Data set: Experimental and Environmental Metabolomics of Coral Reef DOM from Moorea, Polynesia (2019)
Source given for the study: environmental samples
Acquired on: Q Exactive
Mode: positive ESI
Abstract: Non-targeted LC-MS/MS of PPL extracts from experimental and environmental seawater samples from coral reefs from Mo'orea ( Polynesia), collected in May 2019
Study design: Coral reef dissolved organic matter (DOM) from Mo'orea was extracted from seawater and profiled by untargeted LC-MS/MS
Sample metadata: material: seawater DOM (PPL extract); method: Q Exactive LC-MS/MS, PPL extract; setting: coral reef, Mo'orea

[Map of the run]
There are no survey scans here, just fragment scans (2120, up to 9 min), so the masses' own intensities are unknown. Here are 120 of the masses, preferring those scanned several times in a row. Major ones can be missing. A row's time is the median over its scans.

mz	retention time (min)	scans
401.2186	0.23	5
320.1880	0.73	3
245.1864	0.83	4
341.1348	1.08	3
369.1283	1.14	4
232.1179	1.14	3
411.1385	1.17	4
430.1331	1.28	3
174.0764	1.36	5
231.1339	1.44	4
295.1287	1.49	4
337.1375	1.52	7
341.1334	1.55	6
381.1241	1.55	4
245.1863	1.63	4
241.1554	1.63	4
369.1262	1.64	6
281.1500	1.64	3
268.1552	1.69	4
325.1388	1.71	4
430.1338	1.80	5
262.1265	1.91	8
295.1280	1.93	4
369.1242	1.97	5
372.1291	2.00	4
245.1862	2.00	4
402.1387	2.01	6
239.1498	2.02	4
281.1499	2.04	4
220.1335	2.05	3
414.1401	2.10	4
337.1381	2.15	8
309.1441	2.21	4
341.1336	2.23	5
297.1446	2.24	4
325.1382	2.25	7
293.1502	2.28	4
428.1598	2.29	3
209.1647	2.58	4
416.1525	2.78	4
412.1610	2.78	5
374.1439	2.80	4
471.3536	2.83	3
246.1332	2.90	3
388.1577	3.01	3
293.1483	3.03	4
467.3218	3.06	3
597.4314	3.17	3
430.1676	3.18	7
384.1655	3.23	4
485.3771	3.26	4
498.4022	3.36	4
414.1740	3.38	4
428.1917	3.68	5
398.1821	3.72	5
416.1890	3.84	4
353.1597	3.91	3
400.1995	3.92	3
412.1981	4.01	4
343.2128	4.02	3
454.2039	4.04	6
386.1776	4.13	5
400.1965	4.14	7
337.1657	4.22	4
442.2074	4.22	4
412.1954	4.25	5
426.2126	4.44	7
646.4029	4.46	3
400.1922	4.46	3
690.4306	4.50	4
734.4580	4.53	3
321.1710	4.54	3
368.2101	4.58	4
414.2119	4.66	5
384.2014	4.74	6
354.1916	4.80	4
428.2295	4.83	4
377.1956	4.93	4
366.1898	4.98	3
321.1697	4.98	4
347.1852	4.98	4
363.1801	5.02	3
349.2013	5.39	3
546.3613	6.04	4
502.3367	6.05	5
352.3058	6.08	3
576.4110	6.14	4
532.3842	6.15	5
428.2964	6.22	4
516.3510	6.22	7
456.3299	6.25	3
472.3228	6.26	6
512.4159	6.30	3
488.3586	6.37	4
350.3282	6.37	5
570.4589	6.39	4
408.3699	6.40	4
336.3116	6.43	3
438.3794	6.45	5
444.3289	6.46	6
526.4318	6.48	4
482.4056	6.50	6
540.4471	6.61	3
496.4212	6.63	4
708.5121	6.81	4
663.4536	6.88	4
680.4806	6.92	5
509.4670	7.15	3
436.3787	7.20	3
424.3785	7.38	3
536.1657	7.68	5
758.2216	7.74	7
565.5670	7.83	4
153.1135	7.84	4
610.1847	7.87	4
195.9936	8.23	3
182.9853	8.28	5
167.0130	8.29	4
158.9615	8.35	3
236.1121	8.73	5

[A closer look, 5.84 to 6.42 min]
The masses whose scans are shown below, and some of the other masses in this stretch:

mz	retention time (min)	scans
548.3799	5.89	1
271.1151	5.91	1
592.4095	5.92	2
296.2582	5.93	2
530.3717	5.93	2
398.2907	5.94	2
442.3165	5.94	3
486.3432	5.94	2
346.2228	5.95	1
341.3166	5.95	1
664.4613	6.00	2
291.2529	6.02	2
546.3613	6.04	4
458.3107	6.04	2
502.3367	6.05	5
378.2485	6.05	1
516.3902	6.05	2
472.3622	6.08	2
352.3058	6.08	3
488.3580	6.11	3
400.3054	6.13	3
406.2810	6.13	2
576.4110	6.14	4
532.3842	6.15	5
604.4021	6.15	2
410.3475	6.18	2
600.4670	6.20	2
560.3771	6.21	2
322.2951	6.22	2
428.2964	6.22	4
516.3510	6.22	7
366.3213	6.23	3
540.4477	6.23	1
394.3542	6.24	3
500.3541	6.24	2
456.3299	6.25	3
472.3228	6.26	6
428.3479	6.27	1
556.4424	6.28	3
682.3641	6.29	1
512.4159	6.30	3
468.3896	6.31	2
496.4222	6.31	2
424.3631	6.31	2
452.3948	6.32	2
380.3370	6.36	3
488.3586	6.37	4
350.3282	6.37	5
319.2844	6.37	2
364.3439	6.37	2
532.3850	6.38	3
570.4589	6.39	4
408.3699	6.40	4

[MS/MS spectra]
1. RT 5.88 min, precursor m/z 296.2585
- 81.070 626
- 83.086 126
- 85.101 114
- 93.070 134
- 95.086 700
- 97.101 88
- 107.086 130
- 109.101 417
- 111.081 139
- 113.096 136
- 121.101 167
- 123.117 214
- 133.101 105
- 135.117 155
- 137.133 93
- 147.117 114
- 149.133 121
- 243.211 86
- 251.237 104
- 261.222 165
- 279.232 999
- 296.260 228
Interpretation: The ion is C18H34NO2+.
Assigned peaks:
81.070 C6H9+
83.086 C6H11+
85.101 C6H13+
93.070 C7H9+
95.086 C7H11+
97.101 C7H13+
107.086 C8H11+
109.101 C8H13+
111.081 C7H11O+
113.096 C7H13O+
121.101 C9H13+
123.117 C9H15+
133.101 C10H13+
135.117 C10H15+
137.133 C10H17+
147.117 C11H15+
149.133 C11H17+
243.211 C18H27+
251.237 C17H31O+
261.222 C18H29O+
279.232 C18H31O2+
296.260 precursor

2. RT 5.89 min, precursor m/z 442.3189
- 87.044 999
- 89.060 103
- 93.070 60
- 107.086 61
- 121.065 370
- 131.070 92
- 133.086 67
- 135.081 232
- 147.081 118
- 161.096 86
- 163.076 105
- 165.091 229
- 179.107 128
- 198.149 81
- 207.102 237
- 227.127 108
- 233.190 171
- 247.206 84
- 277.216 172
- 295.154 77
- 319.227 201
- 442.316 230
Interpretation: Ion C24H44NO6+, likely [M+NH4]+ of C24H40O6; structure open. A better scan would help confirm this.
Assigned peaks:
87.044 C4H7O2+
93.070 C7H9+
107.086 C8H11+
121.065 C8H9O+
131.070 C6H11O3+
135.081 C9H11O+
147.081 C10H11O+
161.096 C11H13O+
163.076 C10H11O2+
165.091 C10H13O2+
179.107 C11H15O2+
198.149 C11H20NO2+
207.102 C12H15O3+
227.127 C12H19O4+
233.190 C16H25O+
247.206 C17H27O+
277.216 C18H29O2+
442.316 precursor

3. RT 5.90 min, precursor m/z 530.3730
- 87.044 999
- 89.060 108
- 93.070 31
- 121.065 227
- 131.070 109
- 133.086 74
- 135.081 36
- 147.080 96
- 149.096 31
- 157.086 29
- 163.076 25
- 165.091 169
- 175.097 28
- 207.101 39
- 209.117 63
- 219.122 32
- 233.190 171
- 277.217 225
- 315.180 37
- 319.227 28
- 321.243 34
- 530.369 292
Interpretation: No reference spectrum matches. Formula: undetermined. Fragments with one fitting formula: 133.086 C6H13O3+, 131.070 C6H11O3+, 121.065 C8H9O+, 89.060 C4H9O2+, 87.044 C4H7O2+.

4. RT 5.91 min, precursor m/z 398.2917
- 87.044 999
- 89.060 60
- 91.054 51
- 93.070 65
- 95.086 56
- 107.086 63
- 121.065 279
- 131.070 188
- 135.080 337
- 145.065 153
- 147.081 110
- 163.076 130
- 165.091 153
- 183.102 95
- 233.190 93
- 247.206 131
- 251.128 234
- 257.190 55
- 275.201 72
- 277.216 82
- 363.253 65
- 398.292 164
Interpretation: Ion C22H40NO5+, likely [M+NH4]+ of C22H36O5; structure open.
Assigned peaks:
87.044 C4H7O2+
91.054 C7H7+
93.070 C7H9+
95.086 C7H11+
107.086 C8H11+
121.065 C8H9O+
131.070 C6H11O3+
135.080 C9H11O+
145.065 C10H9O+
147.081 C10H11O+
163.076 C10H11O2+
165.091 C10H13O2+
183.102 C10H15O3+
233.190 C16H25O+
247.206 C17H27O+
277.216 C18H29O2+
363.253 C22H35O4+
398.292 precursor

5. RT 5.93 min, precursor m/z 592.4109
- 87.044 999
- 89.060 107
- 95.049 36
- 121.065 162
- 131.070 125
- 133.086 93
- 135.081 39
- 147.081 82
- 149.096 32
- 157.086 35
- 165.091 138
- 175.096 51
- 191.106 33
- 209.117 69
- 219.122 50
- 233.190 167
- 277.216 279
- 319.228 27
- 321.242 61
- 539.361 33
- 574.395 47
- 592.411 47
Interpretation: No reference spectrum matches. Ranked ion formulas (unconfirmed): C36H54N3O4+ 0.29. Fragments with one fitting formula: 133.086 C6H13O3+, 131.070 C6H11O3+, 121.065 C8H9O+, 89.060 C4H9O2+, 87.044 C4H7O2+.

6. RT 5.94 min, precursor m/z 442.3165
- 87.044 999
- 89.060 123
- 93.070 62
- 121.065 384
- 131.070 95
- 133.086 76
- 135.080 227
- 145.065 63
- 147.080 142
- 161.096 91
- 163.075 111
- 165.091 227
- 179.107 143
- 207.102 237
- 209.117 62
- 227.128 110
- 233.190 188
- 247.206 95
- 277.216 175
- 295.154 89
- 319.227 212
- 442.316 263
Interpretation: Ion C24H44NO6+, likely [M+NH4]+ of C24H40O6; structure open.
Assigned peaks:
87.044 C4H7O2+
93.070 C7H9+
121.065 C8H9O+
131.070 C6H11O3+
135.080 C9H11O+
145.065 C10H9O+
147.080 C10H11O+
161.096 C11H13O+
163.075 C10H11O2+
165.091 C10H13O2+
179.107 C11H15O2+
207.102 C12H15O3+
209.117 C12H17O3+
227.128 C12H19O4+
233.190 C16H25O+
247.206 C17H27O+
277.216 C18H29O2+
442.316 precursor

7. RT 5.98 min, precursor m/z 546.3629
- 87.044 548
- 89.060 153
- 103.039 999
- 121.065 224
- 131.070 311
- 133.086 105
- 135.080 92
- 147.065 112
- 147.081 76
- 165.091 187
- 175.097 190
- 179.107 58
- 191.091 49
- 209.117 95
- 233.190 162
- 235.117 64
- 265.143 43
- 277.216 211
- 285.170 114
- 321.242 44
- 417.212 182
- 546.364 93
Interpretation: Ion C28H52NO9+, likely [M+NH4]+ of C28H48O9; structure open. Likely class: Benzene and substituted derivatives.
Ranked candidates for C28H48O9 [M+NH4]+:
CC(C)(C)CC(C)(C)c1ccc(OCCOCCOCCOCCOCCOCCOCC(=O)O)cc1 (in silico), p=0.22
CCCCCCCCc1ccc(OCCOCCOCCOCCOCCOCCOCC(=O)O)cc1, p=0.06
other, p=0.72
Assigned peaks:
87.044 C4H7O2+
89.060 C4H9O2+
103.039 C4H7O3+
121.065 C8H9O+
131.070 C6H11O3+
133.086 C6H13O3+
135.080 C9H11O+
147.065 C6H11O4+
147.081 C10H11O+
165.091 C10H13O2+
175.097 C8H15O4+
179.107 C11H15O2+
191.091 C8H15O5+
209.117 C12H17O3+
233.190 C16H25O+
235.117 C10H19O6+
265.143 C15H21O4+
277.216 C18H29O2+
285.170 C15H25O5+
321.242 C20H33O3+
417.212 C20H33O9+
546.364 precursor

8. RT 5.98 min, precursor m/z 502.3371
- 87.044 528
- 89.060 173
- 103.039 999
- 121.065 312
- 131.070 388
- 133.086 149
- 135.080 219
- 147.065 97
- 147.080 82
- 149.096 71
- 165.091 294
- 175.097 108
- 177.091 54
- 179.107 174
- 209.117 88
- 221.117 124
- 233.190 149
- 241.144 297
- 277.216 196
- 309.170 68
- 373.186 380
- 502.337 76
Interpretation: [M+NH4]+ of C26H44O8; best candidate, uncertain: CC(C)(C)CC(C)(C)c1ccc(OCCOCCOCCOCCOCCOCC(=O)O)cc1.
Ranked candidates for C26H44O8 [M+NH4]+:
CC(C)(C)CC(C)(C)c1ccc(OCCOCCOCCOCCOCCOCC(=O)O)cc1, p=0.59
CCCCCCCCc1ccc(OCCOCCOCCOCCOCCOCC(=O)O)cc1, p=0.12
CCCCCC(C)(C)c1ccc(OCCOCCOCCOCCOCCOCC(=O)O)cc1, p=0.03
other, p=0.26
Assigned peaks:
87.044 C4H7O2+
89.060 C4H9O2+
103.039 C4H7O3+
121.065 C8H9O+
131.070 C6H11O3+
133.086 C6H13O3+
135.080 C9H11O+
147.065 C6H11O4+
147.080 C10H11O+
149.096 C10H13O+
165.091 C10H13O2+
175.097 C8H15O4+
177.091 C11H13O2+
179.107 C11H15O2+
209.117 C12H17O3+
221.117 C13H17O3+
233.190 C16H25O+
241.144 C13H21O4+
277.216 C18H29O2+
373.186 C18H29O8+
502.337 precursor

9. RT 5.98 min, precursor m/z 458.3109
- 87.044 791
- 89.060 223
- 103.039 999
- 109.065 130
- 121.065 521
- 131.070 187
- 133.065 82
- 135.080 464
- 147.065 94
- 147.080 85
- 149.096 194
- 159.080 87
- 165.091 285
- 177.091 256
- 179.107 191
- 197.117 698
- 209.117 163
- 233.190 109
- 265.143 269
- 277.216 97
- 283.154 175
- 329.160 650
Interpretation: Ion C24H44NO7+, likely [M+NH4]+ of C24H40O7; structure open.
Ranked candidates for C24H40O7 [M+NH4]+:
CC(C)(C)CC(C)(C)c1ccc(OCCOCCOCCOCCOCC(=O)O)cc1 (in silico), p=0.12
CCCCCC(C)(C)c1ccc(OCCOCCOCCOCCOCC(=O)O)cc1, p=0.10
other, p=0.78
Assigned peaks:
87.044 C4H7O2+
103.039 C4H7O3+
109.065 C7H9O+
121.065 C8H9O+
131.070 C6H11O3+
133.065 C9H9O+
135.080 C9H11O+
147.065 C6H11O4+
147.080 C10H11O+
149.096 C10H13O+
159.080 C11H11O+
165.091 C10H13O2+
177.091 C11H13O2+
179.107 C11H15O2+
197.117 C11H17O3+
209.117 C12H17O3+
233.190 C16H25O+
277.216 C18H29O2+
283.154 C15H23O5+
329.160 C16H25O7+

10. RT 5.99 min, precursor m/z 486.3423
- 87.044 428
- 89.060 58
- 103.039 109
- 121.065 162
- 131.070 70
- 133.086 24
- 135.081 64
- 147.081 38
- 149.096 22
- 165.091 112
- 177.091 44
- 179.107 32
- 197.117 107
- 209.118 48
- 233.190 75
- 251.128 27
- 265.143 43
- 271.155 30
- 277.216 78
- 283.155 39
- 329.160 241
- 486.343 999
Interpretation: Ion C26H48NO7+, likely [M+NH4]+ of C26H44O7; structure open.
Assigned peaks:
87.044 C4H7O2+
103.039 C4H7O3+
121.065 C8H9O+
131.070 C6H11O3+
135.081 C9H11O+
147.081 C10H11O+
149.096 C10H13O+
165.091 C10H13O2+
177.091 C11H13O2+
179.107 C11H15O2+
197.117 C11H17O3+
209.118 C12H17O3+
233.190 C16H25O+
251.128 C14H19O4+
265.143 C15H21O4+
271.155 C14H23O5+
277.216 C18H29O2+
283.155 C15H23O5+
329.160 C16H25O7+
486.343 precursor

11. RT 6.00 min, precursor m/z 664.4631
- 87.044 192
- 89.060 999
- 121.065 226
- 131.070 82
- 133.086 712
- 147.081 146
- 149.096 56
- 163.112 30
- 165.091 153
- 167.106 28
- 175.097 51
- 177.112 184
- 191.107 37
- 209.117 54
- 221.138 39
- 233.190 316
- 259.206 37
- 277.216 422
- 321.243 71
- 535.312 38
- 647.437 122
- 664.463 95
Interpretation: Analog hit: Nonoxynol-9 | CCCCCCCCCc1ccc(OCCOCCOCCOCCOCCOCCOCCOCCOCCO)cc1 | [M+NH4]+ | delta +30.0106 | +CH2O. Ion C34H66NO11+, neutral C34H62O11. The formula is firmer than the structure.
Assigned peaks:
87.044 C4H7O2+
89.060 C4H9O2+
121.065 C8H9O+
131.070 C6H11O3+
133.086 C6H13O3+
147.081 C10H11O+
149.096 C10H13O+
163.112 C11H15O+
165.091 C10H13O2+
175.097 C8H15O4+
177.112 C8H17O4+
191.107 C12H15O2+
209.117 C12H17O3+
221.138 C10H21O5+
277.216 C18H29O2+
321.243 C20H33O3+
647.437 C34H63O11+
664.463 precursor

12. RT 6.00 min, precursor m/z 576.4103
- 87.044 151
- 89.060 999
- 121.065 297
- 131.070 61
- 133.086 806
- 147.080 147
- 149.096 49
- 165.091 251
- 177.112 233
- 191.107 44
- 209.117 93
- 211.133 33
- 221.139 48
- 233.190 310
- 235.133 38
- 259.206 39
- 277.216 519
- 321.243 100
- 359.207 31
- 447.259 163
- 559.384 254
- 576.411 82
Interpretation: [M+NH4]+ of C30H54O9; best candidate, uncertain: Anapoe-X-114, CC(C)(C)CC(C)(C)c1ccc(OCCOCCOCCOCCOCCOCCOCCOCCO)cc1.
Ranked candidates for C30H54O9 [M+NH4]+:
Anapoe-X-114, CC(C)(C)CC(C)(C)c1ccc(OCCOCCOCCOCCOCCOCCOCCOCCO)cc1, p=0.53
CCCCCCCCc1ccc(OCCOCCOCCOCCOCCOCCOCCOCCO)cc1, p=0.11
other, p=0.36
Assigned peaks:
87.044 C4H7O2+
89.060 C4H9O2+
121.065 C8H9O+
131.070 C6H11O3+
133.086 C6H13O3+
147.080 C10H11O+
149.096 C10H13O+
165.091 C10H13O2+
177.112 C8H17O4+
191.107 C12H15O2+
209.117 C12H17O3+
221.139 C10H21O5+
233.190 C16H25O+
277.216 C18H29O2+
447.259 C22H39O9+
559.384 C30H55O9+
576.411 precursor

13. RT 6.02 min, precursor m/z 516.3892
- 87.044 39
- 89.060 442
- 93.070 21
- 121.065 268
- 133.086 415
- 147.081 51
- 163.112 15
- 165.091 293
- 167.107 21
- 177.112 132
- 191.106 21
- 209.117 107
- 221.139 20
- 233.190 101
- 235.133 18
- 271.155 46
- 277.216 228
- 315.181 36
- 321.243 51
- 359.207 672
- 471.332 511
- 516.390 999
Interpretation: Ion C28H54NO7+, likely [M+NH4]+ of C28H50O7; structure open.
Assigned peaks:
87.044 C4H7O2+
121.065 C8H9O+
147.081 C10H11O+
165.091 C10H13O2+
209.117 C12H17O3+
233.190 C16H25O+
271.155 C14H23O5+
277.216 C18H29O2+
315.181 C16H27O6+
359.207 C18H31O7+
471.332 C26H47O7+
516.390 precursor

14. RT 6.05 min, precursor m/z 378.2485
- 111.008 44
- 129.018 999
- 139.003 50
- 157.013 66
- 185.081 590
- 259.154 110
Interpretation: Putatively Tributyl citrate (C18H32O7, [M+NH4]+): CCCCOC(=O)C(O)(CC(=O)OCCCC)CC(=O)OCCCC. (Organic acids and derivatives > Carboxylic acids and derivatives).
Assigned peaks:
111.008 C5H3O3+
129.018 C5H5O4+
157.013 C6H5O5+
185.081 C9H13O4+
259.154 C13H23O5+

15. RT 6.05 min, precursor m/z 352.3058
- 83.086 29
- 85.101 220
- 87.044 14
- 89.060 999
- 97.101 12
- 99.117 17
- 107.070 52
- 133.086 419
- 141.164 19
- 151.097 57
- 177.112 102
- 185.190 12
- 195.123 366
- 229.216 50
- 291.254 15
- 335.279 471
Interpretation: Ion C18H42NO5+, likely [M+NH4]+ of C18H38O5; structure open. Likely class: Organooxygen compounds.
Ranked candidates for C18H38O5 [M+NH4]+:
2-[2-[2-(2-decoxyethoxy)ethoxy]ethoxy]ethanol, CCCCCCCCCCOCCOCCOCCOCCO, p=0.37
2-[2-[2-[2-(8-methylnonoxy)ethoxy]ethoxy]ethoxy]ethanol, CC(C)CCCCCCCOCCOCCOCCOCCO, p=0.05
other, p=0.58
Assigned peaks:
85.101 C6H13+
107.070 C4H11O3+
151.097 C6H15O4+
195.123 C8H19O5+
335.279 C18H39O5+

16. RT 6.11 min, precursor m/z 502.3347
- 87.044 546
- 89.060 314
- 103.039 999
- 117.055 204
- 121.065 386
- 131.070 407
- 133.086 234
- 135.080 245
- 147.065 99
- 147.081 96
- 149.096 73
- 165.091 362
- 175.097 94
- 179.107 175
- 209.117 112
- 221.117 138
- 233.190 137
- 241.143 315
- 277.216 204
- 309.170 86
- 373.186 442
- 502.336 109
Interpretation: [M+NH4]+ of C26H44O8; best candidate, uncertain: CC(C)(C)CC(C)(C)c1ccc(OCCOCCOCCOCCOCCOCC(=O)O)cc1.
Ranked candidates for C26H44O8 [M+NH4]+:
CC(C)(C)CC(C)(C)c1ccc(OCCOCCOCCOCCOCCOCC(=O)O)cc1, p=0.59
CCCCCCCCc1ccc(OCCOCCOCCOCCOCCOCC(=O)O)cc1, p=0.12
CCCCCC(C)(C)c1ccc(OCCOCCOCCOCCOCCOCC(=O)O)cc1, p=0.03
other, p=0.26
Assigned peaks:
87.044 C4H7O2+
89.060 C4H9O2+
103.039 C4H7O3+
117.055 C5H9O3+
121.065 C8H9O+
131.070 C6H11O3+
133.086 C6H13O3+
135.080 C9H11O+
147.065 C6H11O4+
147.081 C10H11O+
149.096 C10H13O+
165.091 C10H13O2+
175.097 C8H15O4+
179.107 C11H15O2+
209.117 C12H17O3+
221.117 C13H17O3+
233.190 C16H25O+
241.143 C13H21O4+
277.216 C18H29O2+
373.186 C18H29O8+
502.336 precursor

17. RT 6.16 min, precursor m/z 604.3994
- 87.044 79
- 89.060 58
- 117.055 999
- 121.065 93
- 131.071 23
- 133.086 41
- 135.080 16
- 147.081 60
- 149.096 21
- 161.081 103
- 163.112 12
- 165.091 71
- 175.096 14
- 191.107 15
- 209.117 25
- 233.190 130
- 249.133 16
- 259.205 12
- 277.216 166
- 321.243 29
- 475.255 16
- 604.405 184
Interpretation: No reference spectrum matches. Ranked ion formulas (unconfirmed): C38H54NO5+ 0.65. Under C38H54NO5+: fragments: 277.216 C18H29O2+, 233.190 C16H25O+, 165.091 C10H13O2+, 161.081 C7H13O4+, 147.081 C10H11O+, 121.065 C8H9O+, 117.055 C5H9O3+, 87.044 C4H7O2+.

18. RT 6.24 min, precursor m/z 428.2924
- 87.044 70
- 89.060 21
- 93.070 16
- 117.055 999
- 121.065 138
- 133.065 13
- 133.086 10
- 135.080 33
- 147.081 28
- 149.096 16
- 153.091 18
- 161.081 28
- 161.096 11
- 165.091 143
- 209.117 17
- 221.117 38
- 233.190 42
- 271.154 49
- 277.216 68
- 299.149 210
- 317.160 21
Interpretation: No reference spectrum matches. Ranked ion formulas (unconfirmed): C23H43NO4P+ 0.08. Fragments with one fitting formula: 121.065 C8H9O+, 117.055 C5H9O3+, 87.044 C4H7O2+.

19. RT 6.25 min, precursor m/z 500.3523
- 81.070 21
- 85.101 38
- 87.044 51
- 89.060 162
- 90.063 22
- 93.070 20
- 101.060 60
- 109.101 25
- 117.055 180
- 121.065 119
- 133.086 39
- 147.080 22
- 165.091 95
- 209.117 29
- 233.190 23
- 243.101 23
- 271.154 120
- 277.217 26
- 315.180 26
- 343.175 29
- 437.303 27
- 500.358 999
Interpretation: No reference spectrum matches. Formula: undetermined. Fragments with one fitting formula: 133.086 C6H13O3+, 121.065 C8H9O+, 117.055 C5H9O3+, 109.101 C8H13+, 101.060 C5H9O2+, 93.070 C7H9+, 89.060 C4H9O2+, 87.044 C4H7O2+, 85.101 C6H13+, 81.070 C6H9+. Often a marker: 133.086 (polyethylene glycol unit), 89.060 (polyethylene glycol unit); isomers are possible.

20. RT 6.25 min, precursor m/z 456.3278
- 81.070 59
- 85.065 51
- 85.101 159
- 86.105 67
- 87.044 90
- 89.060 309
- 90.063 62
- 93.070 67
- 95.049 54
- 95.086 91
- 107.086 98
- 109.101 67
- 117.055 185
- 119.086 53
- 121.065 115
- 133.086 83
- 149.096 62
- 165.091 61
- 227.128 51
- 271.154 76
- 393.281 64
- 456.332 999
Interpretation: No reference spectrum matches. Formula: undetermined. Fragments with one fitting formula: 149.096 C10H13O+, 121.065 C8H9O+, 119.086 C9H11+, 117.055 C5H9O3+, 109.101 C8H13+, 107.086 C8H11+, 95.086 C7H11+, 95.049 C6H7O+, 93.070 C7H9+, 89.060 C4H9O2+, 87.044 C4H7O2+, 85.101 C6H13+, 85.065 C5H9O+, 81.070 C6H9+. Often a marker: 89.060 (polyethylene glycol unit); isomers are possible.

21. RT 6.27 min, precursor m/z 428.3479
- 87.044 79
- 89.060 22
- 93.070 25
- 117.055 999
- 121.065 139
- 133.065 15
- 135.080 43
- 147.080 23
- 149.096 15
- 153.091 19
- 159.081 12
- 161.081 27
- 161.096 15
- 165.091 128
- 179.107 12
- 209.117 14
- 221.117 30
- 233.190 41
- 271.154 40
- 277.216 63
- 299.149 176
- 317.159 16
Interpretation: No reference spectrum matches. Ranked ion formulas (unconfirmed): C23H46N3O4+ 0.27. Fragments with one fitting formula: 121.065 C8H9O+, 117.055 C5H9O3+, 87.044 C4H7O2+.

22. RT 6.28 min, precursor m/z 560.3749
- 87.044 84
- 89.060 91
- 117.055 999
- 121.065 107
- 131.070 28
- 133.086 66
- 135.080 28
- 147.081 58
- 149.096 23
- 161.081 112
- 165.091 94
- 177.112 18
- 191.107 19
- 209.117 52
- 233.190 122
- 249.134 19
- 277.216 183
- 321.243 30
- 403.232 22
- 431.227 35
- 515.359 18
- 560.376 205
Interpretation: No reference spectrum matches. Ranked ion formulas (unconfirmed): C36H50NO4+ 0.39. Fragments with one fitting formula: 133.086 C6H13O3+, 121.065 C8H9O+, 117.055 C5H9O3+, 89.060 C4H9O2+, 87.044 C4H7O2+.

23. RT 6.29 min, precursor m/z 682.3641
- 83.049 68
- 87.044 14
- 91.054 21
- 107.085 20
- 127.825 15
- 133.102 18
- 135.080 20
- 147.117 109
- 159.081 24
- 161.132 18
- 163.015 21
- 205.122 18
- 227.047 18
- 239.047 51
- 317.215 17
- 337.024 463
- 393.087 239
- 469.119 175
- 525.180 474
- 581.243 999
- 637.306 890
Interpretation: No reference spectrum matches. Ranked ion formulas (unconfirmed): C44H48N3O4+ 0.09. Losses from the precursor: C2H7N to 637.306. Fragments with one fitting formula: 147.117 C11H15+, 83.049 C5H7O+.

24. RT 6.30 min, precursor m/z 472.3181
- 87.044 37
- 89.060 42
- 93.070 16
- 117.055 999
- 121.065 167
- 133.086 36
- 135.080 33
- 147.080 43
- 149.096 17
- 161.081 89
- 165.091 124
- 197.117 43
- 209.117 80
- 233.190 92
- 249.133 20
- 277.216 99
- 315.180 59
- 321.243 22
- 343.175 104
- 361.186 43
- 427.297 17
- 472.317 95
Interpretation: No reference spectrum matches. Ranked ion formulas (unconfirmed): C25H47NO5P+ 0.13. Fragments with one fitting formula: 121.065 C8H9O+, 117.055 C5H9O3+.

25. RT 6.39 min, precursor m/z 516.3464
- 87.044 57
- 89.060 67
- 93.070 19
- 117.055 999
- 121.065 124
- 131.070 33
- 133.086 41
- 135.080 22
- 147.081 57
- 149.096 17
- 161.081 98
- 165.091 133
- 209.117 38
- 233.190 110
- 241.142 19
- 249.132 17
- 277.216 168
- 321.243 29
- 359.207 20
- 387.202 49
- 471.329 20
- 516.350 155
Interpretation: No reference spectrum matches. Ranked ion formulas (unconfirmed): C27H51NO6P+ 0.35. Fragments with one fitting formula: 121.065 C8H9O+, 117.055 C5H9O3+, 89.060 C4H9O2+, 87.044 C4H7O2+.

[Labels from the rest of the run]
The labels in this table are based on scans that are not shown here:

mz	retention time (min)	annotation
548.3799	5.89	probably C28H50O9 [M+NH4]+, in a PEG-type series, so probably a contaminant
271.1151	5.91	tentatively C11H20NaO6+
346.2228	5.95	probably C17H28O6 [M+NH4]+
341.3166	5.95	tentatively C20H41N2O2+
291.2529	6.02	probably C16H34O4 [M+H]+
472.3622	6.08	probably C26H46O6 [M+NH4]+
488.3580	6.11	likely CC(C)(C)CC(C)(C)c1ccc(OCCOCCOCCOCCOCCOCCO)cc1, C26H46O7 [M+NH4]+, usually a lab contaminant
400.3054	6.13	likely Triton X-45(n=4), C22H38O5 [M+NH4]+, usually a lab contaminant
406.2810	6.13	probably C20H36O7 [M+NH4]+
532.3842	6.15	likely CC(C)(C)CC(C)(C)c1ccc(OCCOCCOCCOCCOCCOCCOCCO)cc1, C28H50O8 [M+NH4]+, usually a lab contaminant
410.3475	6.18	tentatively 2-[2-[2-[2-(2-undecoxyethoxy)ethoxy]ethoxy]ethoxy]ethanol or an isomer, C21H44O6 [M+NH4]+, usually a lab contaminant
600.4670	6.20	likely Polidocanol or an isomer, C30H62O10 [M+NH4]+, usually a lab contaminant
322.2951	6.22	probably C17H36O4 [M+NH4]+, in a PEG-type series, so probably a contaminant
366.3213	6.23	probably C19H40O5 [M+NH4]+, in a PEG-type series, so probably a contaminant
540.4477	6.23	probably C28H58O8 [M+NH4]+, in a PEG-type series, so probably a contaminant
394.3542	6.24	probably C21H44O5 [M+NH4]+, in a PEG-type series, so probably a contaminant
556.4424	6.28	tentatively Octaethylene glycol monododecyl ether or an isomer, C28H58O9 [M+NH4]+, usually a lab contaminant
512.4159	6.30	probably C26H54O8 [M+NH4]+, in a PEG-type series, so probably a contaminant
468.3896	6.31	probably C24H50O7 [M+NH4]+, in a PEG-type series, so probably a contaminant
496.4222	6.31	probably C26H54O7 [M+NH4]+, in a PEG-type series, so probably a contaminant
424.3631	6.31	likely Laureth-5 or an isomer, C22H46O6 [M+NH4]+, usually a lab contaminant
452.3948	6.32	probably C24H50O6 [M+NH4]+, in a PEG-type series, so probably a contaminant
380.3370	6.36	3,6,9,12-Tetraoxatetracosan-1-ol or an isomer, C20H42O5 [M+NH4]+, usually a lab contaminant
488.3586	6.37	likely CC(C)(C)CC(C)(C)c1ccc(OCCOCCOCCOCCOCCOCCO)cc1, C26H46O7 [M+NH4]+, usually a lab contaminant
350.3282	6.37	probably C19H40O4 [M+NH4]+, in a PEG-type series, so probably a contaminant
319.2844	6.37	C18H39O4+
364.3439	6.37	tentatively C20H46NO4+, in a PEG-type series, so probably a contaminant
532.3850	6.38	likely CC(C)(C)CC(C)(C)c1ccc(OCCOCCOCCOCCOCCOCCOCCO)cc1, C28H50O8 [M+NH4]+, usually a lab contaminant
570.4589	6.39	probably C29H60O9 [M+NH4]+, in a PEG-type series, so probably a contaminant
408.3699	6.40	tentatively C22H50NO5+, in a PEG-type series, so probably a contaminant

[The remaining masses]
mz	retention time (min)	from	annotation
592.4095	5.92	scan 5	unknown
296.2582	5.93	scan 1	C18H34NO2+
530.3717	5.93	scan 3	unknown
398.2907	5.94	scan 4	probably C22H36O5 [M+NH4]+
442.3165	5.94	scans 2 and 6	probably C24H40O6 [M+NH4]+
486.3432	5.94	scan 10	probably C26H44O7 [M+NH4]+
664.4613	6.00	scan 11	probably C34H62O11 [M+NH4]+, in a PEG-type series, so probably a contaminant
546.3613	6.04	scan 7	probably C28H48O9 [M+NH4]+, in a PEG-type series, so probably a contaminant
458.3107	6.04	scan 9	probably C24H40O7 [M+NH4]+, in a PEG-type series, so probably a contaminant
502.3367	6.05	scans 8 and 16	tentatively CC(C)(C)CC(C)(C)c1ccc(OCCOCCOCCOCCOCCOCC(=O)O)cc1, C26H44O8 [M+NH4]+, usually a lab contaminant
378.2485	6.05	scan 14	putatively Tributyl citrate, C18H32O7 [M+NH4]+, usually a lab contaminant
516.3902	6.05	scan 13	probably C28H50O7 [M+NH4]+
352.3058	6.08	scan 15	probably C18H38O5 [M+NH4]+, in a PEG-type series, so probably a contaminant
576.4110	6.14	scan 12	tentatively Anapoe-X-114, C30H54O9 [M+NH4]+, usually a lab contaminant
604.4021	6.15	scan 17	unknown
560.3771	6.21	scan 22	unknown
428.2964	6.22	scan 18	unknown
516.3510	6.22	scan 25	unknown
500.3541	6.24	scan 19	unknown
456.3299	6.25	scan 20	unknown
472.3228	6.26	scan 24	unknown
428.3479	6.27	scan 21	unknown
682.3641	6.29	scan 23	unknown